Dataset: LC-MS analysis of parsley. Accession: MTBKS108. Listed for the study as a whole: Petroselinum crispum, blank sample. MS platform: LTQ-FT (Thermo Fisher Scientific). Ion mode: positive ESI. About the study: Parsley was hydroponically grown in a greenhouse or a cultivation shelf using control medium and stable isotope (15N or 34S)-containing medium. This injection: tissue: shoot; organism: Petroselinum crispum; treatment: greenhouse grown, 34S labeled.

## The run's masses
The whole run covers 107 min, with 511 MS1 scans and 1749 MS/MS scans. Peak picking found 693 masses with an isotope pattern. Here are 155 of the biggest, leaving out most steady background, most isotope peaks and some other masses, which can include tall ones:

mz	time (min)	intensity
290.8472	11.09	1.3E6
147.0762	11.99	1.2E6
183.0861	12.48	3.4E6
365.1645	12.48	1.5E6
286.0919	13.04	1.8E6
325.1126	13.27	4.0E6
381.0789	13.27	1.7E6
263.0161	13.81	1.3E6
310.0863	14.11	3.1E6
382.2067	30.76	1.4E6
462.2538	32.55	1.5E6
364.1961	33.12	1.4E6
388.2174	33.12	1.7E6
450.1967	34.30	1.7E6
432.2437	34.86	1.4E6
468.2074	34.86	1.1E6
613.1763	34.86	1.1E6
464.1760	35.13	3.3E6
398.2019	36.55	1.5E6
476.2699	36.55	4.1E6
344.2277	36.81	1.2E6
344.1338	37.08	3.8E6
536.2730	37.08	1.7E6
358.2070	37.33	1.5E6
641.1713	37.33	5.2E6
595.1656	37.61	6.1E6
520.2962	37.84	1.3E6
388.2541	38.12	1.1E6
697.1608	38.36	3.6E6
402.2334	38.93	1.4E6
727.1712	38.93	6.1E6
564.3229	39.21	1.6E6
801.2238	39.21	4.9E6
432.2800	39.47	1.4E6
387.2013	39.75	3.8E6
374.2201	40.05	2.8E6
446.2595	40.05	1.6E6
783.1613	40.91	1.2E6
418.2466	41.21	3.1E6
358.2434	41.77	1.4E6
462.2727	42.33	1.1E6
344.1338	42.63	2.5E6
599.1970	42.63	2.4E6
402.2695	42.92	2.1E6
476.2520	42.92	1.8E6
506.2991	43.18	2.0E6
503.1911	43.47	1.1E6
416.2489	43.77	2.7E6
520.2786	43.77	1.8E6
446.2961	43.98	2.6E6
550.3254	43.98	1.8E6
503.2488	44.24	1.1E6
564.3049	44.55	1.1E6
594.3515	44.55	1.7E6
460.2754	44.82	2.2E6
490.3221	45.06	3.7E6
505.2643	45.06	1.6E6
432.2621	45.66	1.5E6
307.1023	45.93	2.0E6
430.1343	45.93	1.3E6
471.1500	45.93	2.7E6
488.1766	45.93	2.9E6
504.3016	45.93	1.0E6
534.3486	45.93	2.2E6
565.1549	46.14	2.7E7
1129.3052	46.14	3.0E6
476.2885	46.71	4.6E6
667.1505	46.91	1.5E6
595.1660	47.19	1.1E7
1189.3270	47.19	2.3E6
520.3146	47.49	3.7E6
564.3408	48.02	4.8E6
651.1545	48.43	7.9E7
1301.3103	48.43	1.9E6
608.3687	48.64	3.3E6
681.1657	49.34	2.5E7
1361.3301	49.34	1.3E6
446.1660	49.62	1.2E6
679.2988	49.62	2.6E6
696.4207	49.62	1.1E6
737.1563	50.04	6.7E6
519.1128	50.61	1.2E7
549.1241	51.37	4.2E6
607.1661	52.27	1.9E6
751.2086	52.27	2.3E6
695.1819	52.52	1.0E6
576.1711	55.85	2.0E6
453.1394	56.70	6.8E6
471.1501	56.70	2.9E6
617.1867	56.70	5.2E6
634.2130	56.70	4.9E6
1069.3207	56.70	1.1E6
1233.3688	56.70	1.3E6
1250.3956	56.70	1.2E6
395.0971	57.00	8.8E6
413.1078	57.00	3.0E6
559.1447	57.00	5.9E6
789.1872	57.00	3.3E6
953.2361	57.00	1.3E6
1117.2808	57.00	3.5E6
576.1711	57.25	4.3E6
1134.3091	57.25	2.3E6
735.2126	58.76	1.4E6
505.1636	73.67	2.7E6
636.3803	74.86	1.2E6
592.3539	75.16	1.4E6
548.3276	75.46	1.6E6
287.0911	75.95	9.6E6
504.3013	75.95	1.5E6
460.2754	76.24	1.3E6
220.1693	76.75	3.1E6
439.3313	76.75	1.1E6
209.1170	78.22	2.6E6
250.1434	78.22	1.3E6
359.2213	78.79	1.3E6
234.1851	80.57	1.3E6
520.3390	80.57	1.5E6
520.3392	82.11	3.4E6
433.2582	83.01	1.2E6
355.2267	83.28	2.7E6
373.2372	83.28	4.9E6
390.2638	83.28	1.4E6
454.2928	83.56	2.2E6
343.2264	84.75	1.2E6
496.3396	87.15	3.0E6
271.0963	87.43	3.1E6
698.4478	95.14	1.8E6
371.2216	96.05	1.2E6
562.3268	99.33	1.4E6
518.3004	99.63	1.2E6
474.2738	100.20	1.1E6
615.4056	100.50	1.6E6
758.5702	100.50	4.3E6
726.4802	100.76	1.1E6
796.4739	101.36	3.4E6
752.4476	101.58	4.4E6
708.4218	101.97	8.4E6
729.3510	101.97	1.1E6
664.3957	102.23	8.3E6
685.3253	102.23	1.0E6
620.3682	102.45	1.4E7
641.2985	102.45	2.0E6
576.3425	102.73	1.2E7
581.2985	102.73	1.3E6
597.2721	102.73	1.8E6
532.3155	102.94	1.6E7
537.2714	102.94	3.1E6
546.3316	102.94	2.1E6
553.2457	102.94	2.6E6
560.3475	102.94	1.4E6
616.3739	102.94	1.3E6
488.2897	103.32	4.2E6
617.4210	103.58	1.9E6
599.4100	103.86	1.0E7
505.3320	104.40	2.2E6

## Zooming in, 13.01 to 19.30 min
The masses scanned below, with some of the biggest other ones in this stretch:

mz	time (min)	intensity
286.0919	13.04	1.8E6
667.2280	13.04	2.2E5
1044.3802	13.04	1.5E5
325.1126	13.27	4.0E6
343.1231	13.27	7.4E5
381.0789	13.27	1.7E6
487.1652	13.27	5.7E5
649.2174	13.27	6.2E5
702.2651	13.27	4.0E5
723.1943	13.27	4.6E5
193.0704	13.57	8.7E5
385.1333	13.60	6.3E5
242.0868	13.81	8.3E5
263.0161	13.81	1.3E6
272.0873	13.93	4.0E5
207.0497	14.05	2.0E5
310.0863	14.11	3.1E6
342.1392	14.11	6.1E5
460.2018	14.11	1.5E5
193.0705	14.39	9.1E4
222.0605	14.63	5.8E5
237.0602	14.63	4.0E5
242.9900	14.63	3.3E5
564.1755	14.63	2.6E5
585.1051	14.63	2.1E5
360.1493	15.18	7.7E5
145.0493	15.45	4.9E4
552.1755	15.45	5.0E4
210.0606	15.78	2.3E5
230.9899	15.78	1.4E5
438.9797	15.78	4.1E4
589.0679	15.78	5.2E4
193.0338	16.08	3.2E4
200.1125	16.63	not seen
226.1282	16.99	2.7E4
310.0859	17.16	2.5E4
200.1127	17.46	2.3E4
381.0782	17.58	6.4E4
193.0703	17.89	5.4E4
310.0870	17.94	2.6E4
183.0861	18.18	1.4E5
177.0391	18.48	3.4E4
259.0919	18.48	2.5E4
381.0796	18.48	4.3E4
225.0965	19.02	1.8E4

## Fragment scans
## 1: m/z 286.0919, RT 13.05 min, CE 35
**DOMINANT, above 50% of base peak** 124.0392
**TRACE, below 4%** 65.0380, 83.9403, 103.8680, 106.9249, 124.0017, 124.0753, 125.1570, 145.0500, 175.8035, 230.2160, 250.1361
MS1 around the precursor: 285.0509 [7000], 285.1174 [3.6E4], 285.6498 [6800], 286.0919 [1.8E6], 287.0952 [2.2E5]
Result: Ion formula C12H16NO7+; adduct and structure open. Confidence 1.00.
Assigned peaks:
124.0392 = C6H6NO2+ (loss of C6H10O5)

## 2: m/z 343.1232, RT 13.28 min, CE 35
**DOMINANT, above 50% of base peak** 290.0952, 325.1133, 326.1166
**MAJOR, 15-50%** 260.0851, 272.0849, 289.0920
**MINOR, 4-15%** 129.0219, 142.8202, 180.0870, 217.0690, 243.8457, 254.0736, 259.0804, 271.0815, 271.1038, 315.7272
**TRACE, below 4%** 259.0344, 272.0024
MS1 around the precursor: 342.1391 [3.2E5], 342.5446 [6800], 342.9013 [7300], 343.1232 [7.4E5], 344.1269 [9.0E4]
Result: Best ion formula, uncertain: C12H23O11+. Much of the strong signal is not assigned to this ion.

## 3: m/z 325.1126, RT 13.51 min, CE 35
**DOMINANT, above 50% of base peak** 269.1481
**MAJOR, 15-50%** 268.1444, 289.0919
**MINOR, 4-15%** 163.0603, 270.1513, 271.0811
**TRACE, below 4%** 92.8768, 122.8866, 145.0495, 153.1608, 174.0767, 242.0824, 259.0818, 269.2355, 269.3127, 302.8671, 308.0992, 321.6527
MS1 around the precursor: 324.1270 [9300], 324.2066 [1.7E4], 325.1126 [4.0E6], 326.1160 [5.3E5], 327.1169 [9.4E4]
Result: Mass differences fit 2 H2O to 289.0919, 3 H2O to 271.0811. Formula: undetermined. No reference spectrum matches.

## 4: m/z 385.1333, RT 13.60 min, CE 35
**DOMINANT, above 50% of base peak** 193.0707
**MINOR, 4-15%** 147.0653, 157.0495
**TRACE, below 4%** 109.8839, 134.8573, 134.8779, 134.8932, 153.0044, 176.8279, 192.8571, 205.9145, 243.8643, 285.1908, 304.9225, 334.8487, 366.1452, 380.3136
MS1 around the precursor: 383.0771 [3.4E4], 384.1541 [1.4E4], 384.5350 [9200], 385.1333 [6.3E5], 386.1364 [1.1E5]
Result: Ion formula C14H25O12+; adduct and structure open. Confidence 0.91.
Assigned peaks:
193.0707 = C7H13O6+ (loss of C7H12O6)
157.0495 = C7H9O4+
147.0653 = C6H11O4+

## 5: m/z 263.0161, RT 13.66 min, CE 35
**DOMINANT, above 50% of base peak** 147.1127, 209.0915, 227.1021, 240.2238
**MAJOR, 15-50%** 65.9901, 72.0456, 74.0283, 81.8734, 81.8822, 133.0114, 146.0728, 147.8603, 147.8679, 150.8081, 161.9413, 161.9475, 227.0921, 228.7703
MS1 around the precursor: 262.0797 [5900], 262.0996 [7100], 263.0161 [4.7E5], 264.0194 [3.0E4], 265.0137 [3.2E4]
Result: Formula: undetermined. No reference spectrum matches.

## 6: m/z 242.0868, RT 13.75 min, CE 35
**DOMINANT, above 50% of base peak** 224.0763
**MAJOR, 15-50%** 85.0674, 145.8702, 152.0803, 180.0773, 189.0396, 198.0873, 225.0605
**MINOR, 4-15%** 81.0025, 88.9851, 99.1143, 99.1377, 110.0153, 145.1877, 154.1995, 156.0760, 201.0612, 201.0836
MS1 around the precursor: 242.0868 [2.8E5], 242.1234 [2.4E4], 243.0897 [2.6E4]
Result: Mass differences fit NH3 to 225.0605, H2O to 224.0763. Formula: undetermined. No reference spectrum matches.

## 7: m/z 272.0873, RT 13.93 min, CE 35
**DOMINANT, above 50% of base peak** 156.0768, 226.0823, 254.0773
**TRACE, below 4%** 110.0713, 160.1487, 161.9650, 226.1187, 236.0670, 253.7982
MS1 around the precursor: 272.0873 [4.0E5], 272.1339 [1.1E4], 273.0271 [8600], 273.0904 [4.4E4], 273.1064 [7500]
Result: Likely formula C10H13N3O6 ([M+H]+, ion C10H14N3O6+). Confidence 0.99. Class: Carboxylic acids and derivatives.
Ranked candidates for C10H13N3O6 [M+H]+:
O=C(CC(O)C(=O)O)NC(Cc1cnc[nH]1)C(=O)O 0.24
O=C(O)CC(O)C(=O)NC(Cc1cnc[nH]1)C(=O)O (in silico) 0.18
none of these 0.58
Assigned peaks:
254.0773 = C10H12N3O5+ (loss of H2O)
226.0823 = C9H12N3O4+ (loss of CH2O2)
156.0768 = C6H10N3O2+ (loss of C4H4O4)

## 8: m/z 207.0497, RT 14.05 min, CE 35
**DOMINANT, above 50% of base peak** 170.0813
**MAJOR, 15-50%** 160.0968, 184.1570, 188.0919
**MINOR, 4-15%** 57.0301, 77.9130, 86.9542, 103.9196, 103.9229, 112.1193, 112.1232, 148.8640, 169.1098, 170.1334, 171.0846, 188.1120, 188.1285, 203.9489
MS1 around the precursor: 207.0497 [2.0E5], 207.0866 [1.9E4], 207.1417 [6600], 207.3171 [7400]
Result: Formula: undetermined. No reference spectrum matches.

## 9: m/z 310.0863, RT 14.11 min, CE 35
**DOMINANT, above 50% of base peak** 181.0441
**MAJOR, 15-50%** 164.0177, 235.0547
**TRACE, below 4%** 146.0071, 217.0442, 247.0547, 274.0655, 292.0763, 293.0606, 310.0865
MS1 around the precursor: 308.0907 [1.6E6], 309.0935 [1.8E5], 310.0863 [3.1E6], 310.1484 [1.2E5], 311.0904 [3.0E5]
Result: Mass differences fit C2H5NO2 to 235.0547, C5H7NO3 to 181.0441. Tentative formulas, best first: C18H13FNO3+, score 0.13. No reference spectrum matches.

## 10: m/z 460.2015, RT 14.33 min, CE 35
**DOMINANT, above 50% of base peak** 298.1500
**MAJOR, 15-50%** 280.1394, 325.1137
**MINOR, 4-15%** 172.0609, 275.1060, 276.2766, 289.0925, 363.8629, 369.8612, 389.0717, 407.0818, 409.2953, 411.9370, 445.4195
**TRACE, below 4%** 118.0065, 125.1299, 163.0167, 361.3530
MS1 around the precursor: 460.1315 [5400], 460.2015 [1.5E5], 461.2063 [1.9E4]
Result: Mass differences fit C6H10O5 to 298.1500, C6H12O6 to 280.1394. Formula: undetermined. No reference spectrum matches.

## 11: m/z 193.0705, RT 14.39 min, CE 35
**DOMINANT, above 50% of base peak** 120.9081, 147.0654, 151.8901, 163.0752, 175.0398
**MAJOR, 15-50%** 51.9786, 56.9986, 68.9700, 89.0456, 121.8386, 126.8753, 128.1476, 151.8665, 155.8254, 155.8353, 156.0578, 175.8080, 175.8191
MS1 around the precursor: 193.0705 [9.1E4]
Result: Best ion formula, uncertain: C7H13O6+. Much of the strong signal is not assigned to this ion.

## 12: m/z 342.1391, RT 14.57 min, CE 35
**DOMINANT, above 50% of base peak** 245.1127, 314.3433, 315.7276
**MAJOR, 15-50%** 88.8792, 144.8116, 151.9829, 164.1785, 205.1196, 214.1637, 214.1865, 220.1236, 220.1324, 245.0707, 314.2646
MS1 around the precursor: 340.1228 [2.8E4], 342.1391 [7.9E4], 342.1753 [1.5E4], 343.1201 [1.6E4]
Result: Best ion formula, uncertain: C12H24NO10+. Another ion of the same compound would help confirm this. Much of the strong signal is not assigned to this ion.

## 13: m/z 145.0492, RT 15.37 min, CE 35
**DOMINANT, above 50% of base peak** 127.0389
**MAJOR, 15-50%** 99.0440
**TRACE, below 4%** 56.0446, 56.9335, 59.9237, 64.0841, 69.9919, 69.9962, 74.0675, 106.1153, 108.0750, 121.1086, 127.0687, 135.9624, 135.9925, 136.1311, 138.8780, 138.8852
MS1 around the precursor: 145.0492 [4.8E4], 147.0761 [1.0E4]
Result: Ion formula C6H9O4+; adduct and structure open. This scan alone may not settle the call. Confidence 0.98.
Assigned peaks:
127.0389 = C6H7O3+ (loss of H2O)
99.0440 = C5H7O2+ (loss of CH2O2)

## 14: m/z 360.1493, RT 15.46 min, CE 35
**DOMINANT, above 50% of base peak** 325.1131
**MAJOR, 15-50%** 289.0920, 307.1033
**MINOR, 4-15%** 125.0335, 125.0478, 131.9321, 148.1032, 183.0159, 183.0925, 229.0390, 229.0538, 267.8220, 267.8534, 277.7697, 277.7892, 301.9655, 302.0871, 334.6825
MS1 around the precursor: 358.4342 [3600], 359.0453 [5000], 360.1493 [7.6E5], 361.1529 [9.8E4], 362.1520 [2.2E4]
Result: Best ion formula, uncertain: C12H26NO11+. Confidence 0.74.
Assigned peaks:
325.1131 = C12H21O10+ (loss of H2O + NH3)
307.1033 = C12H19O9+ (loss of 2 H2O + NH3)
289.0920 = C12H17O8+

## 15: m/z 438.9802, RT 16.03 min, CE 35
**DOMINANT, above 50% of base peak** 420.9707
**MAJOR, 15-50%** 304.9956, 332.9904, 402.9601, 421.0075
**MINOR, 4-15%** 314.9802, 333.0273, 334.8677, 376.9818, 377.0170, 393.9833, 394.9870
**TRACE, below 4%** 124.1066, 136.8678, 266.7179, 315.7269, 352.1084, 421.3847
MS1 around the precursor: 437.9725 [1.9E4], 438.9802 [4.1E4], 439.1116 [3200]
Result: Likely inorganic or metal-containing ion. Confidence 0.80.

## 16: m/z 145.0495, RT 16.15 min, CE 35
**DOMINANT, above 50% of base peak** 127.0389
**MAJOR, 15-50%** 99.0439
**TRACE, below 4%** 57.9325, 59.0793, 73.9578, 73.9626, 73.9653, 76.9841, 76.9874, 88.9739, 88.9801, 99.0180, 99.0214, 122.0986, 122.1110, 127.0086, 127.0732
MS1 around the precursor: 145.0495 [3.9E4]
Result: Ion formula C6H9O4+; adduct and structure open. Confidence 1.00.
Assigned peaks:
127.0389 = C6H7O3+ (loss of H2O)
99.0439 = C5H7O2+ (loss of CH2O2)

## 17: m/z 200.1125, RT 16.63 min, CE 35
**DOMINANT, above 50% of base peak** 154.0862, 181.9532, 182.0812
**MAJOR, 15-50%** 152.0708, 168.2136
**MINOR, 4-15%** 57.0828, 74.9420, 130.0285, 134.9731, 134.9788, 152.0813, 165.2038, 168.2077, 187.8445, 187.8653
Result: Formula: undetermined. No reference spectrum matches.

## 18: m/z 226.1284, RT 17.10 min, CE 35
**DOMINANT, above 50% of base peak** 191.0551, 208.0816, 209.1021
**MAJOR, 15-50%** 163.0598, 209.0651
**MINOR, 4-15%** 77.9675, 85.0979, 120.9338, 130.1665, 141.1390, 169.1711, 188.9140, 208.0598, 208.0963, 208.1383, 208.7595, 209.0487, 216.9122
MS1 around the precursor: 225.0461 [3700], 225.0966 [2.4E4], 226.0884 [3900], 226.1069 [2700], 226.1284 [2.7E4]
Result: Best ion formula, uncertain: C8H20NO6+. Much of the strong signal is not assigned to this ion.

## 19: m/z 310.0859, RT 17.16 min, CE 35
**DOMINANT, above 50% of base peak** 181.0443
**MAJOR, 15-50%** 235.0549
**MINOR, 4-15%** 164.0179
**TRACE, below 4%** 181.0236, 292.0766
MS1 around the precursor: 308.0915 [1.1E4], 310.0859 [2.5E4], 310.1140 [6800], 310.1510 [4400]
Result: Mass differences fit C2H5NO2 to 235.0549, C5H7NO3 to 181.0443. Tentative formulas, best first: C18H13FNO3+, score 0.12. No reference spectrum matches.

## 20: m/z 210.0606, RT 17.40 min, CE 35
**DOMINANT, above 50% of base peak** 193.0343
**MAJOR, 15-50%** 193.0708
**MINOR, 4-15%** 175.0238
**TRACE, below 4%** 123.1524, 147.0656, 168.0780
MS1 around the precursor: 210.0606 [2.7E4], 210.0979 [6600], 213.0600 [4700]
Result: Likely formula C6H8O7 ([M+NH4]+, ion C6H12NO7+). Confidence 0.75.
Ranked candidates for C6H8O7 [M+NH4]+:
Citric acid, O=C(O)CC(O)(CC(=O)O)C(=O)O 0.21
3,4,5,6-tetrahydroxy-3,4-dihydro-2H-pyran-2-carboxylic acid, O=C(O)C1OC(O)=C(O)C(O)C1O 0.07
Isocitric acid, O=C(O)CC(C(=O)O)C(O)C(=O)O 0.07
none of these 0.65
Assigned peaks:
193.0343 = C6H9O7+ (loss of NH3)
175.0238 = C6H7O6+ (loss of H2O + NH3)

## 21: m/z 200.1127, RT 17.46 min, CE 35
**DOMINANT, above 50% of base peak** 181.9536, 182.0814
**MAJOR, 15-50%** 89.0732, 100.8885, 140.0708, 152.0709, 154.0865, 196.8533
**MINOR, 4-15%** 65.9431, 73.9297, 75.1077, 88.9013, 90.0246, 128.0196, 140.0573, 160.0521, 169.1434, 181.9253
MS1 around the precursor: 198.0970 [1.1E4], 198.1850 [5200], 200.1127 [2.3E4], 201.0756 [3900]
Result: Formula: undetermined. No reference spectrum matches.

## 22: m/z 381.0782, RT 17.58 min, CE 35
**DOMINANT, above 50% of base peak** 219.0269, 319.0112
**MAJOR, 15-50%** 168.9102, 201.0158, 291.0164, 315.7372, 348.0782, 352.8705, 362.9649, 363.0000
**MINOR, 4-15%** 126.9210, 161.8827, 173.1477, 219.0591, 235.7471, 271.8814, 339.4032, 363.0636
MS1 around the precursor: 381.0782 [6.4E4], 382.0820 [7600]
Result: Mass differences fit C6H10O5 to 219.0269, C6H12O6 to 201.0158. Formula: undetermined. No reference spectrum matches.

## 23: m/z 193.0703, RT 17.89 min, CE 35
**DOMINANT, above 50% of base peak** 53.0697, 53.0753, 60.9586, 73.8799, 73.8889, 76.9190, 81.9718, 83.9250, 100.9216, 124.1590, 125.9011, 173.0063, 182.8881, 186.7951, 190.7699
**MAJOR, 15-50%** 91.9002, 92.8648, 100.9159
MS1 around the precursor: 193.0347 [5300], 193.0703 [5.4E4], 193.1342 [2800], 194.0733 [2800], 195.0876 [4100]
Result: Best ion formula, uncertain: C7H13O6+. Much of the strong signal is not assigned to this ion.

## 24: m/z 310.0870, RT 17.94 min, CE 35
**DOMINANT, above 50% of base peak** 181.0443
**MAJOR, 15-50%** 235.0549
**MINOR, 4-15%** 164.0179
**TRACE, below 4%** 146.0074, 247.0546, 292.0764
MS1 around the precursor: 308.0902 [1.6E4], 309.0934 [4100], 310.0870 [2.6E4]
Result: Mass differences fit C2H5NO2 to 235.0549, C5H7NO3 to 181.0443. Tentative formulas, best first: C18H13FNO3+, score 0.42; C11H21NO5PS+, score 0.08. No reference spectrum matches.

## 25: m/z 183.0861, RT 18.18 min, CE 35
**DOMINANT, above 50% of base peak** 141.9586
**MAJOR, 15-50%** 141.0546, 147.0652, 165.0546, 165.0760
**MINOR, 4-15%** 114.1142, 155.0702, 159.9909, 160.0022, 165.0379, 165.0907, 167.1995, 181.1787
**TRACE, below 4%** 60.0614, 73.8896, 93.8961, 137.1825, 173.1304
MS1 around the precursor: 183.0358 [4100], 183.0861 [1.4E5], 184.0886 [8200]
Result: Best ion formula, uncertain: C6H15O6+. Much of the strong signal is not assigned to this ion.

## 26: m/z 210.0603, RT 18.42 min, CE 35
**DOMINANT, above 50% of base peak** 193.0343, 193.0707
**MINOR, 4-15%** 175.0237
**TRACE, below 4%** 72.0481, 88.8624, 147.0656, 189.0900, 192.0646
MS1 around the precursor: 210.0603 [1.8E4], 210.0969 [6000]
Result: Likely formula C6H8O7 ([M+NH4]+, ion C6H12NO7+). Confidence 0.74.
Ranked candidates for C6H8O7 [M+NH4]+:
Citric acid, O=C(O)CC(O)(CC(=O)O)C(=O)O 0.21
3,4,5,6-tetrahydroxy-3,4-dihydro-2H-pyran-2-carboxylic acid, O=C(O)C1OC(O)=C(O)C(O)C1O 0.07
Isocitric acid, O=C(O)CC(C(=O)O)C(O)C(=O)O 0.07
none of these 0.65
Assigned peaks:
193.0343 = C6H9O7+ (loss of NH3)
175.0237 = C6H7O6+ (loss of H2O + NH3)

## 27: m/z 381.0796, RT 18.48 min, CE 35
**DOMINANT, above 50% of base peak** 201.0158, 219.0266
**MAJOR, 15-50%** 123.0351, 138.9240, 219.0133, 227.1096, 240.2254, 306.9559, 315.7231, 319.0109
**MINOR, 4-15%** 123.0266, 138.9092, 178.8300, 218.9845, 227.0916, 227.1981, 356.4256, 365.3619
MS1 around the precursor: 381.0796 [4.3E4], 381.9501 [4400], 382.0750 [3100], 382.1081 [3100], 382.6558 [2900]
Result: Mass differences fit C6H10O5 to 219.0266, C6H12O6 to 201.0158. Formula: undetermined. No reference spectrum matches.

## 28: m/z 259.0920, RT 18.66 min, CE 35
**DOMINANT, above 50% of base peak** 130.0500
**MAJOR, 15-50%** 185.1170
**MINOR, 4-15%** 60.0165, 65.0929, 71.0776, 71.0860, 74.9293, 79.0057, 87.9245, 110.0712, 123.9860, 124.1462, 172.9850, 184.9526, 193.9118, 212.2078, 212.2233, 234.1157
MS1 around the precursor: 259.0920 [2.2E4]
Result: Possibly a dimer of the ion at 130.0500. Mass differences fit C5H7NO3 to 130.0500. Formula: undetermined. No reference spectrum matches.

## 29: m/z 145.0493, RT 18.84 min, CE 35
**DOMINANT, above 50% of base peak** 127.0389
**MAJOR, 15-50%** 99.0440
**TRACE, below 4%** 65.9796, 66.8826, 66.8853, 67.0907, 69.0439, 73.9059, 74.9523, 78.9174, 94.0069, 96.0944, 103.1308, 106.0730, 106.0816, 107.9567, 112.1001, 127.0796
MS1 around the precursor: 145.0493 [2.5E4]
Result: Ion formula C6H9O4+; adduct and structure open. Confidence 0.99.
Assigned peaks:
127.0389 = C6H7O3+ (loss of H2O)
99.0440 = C5H7O2+ (loss of CH2O2)

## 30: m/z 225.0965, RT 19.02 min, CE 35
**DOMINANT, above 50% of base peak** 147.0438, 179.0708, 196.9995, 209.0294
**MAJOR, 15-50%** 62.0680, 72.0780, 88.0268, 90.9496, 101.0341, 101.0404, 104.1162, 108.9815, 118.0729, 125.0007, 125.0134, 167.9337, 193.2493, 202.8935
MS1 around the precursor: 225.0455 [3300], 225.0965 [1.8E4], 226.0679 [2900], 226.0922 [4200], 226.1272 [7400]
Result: Formula: undetermined. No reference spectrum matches.

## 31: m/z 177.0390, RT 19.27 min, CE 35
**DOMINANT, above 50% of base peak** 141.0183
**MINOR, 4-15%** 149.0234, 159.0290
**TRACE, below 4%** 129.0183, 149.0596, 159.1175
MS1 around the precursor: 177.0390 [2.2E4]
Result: Ion formula C6H9O6+; adduct and structure open. Confidence 0.97.
Assigned peaks:
159.0290 = C6H7O5+ (loss of H2O)
141.0183 = C6H5O4+ (loss of 2 H2O)

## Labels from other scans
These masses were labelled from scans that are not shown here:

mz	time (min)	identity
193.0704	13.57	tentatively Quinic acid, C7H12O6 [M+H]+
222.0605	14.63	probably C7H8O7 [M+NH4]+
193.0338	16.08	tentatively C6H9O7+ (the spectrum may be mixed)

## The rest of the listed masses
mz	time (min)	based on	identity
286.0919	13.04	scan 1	C12H16NO7+
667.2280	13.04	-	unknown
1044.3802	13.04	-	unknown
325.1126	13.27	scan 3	unknown
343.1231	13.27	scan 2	tentatively C12H23O11+ (the spectrum may be mixed), which with 381.0789, 702.2651 and 723.1943 fits [M+H]+ of C12H22O11
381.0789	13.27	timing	probably [M+K]+ of the molecule that gives 343.1231 (tentatively C12H22O11)
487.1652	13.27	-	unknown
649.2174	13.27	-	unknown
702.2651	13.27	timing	probably [2M+NH4]+ of the molecule that gives 343.1231 (tentatively C12H22O11)
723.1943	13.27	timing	probably [2M+K]+ of the molecule that gives 343.1231 (tentatively C12H22O11)
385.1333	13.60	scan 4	C14H25O12+
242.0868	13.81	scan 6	unknown
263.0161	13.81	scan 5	unknown
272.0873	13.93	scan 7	probably C10H13N3O6 [M+H]+
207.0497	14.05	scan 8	unknown
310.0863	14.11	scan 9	unknown
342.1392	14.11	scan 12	tentatively C12H24NO10+ (the spectrum may be mixed)
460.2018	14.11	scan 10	unknown
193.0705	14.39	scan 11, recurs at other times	tentatively C7H13O6+ (the spectrum may be mixed) (perhaps background, or a peak's tail)
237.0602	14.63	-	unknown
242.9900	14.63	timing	probably [M+K]+ of the molecule that gives 222.0605 (C7H8O7)
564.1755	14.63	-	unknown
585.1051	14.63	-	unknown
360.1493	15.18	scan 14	tentatively C12H26NO11+
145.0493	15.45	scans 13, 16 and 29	probably C6H9O4+
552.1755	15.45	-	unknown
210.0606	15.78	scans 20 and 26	probably C6H8O7 [M+NH4]+
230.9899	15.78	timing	probably [M+K]+ of the molecule that gives 210.0606 (C6H8O7)
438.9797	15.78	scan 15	probably an inorganic or metal-containing ion
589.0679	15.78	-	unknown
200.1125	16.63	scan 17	unknown
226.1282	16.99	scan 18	tentatively C8H20NO6+ (the spectrum may be mixed)
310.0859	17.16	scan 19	unknown
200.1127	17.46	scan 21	unknown
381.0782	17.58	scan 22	unknown
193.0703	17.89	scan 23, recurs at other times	tentatively C7H13O6+ (the spectrum may be mixed) (perhaps background, or a peak's tail)
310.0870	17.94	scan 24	unknown
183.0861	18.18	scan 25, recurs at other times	tentatively C6H15O6+ (the spectrum may be mixed) (perhaps background, or a peak's tail)
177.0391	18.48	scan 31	C6H9O6+
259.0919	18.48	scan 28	unknown
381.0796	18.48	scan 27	unknown
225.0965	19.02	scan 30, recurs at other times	unknown (perhaps background, or a peak's tail)

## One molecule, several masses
- At 13.27 min, 4 masses probably come from one molecule, C12H22O11: 343.1231 [M+H]+, 381.0789 [M+K]+, 702.2651 [2M+NH4]+ and 723.1943 [2M+K]+.
- At 14.63 min, 2 masses probably come from one molecule, C7H8O7: 222.0605 [M+NH4]+ and 242.9900 [M+K]+.
- At 15.78 min, 2 masses probably come from one molecule, C6H8O7: 210.0606 [M+NH4]+ and 230.9899 [M+K]+.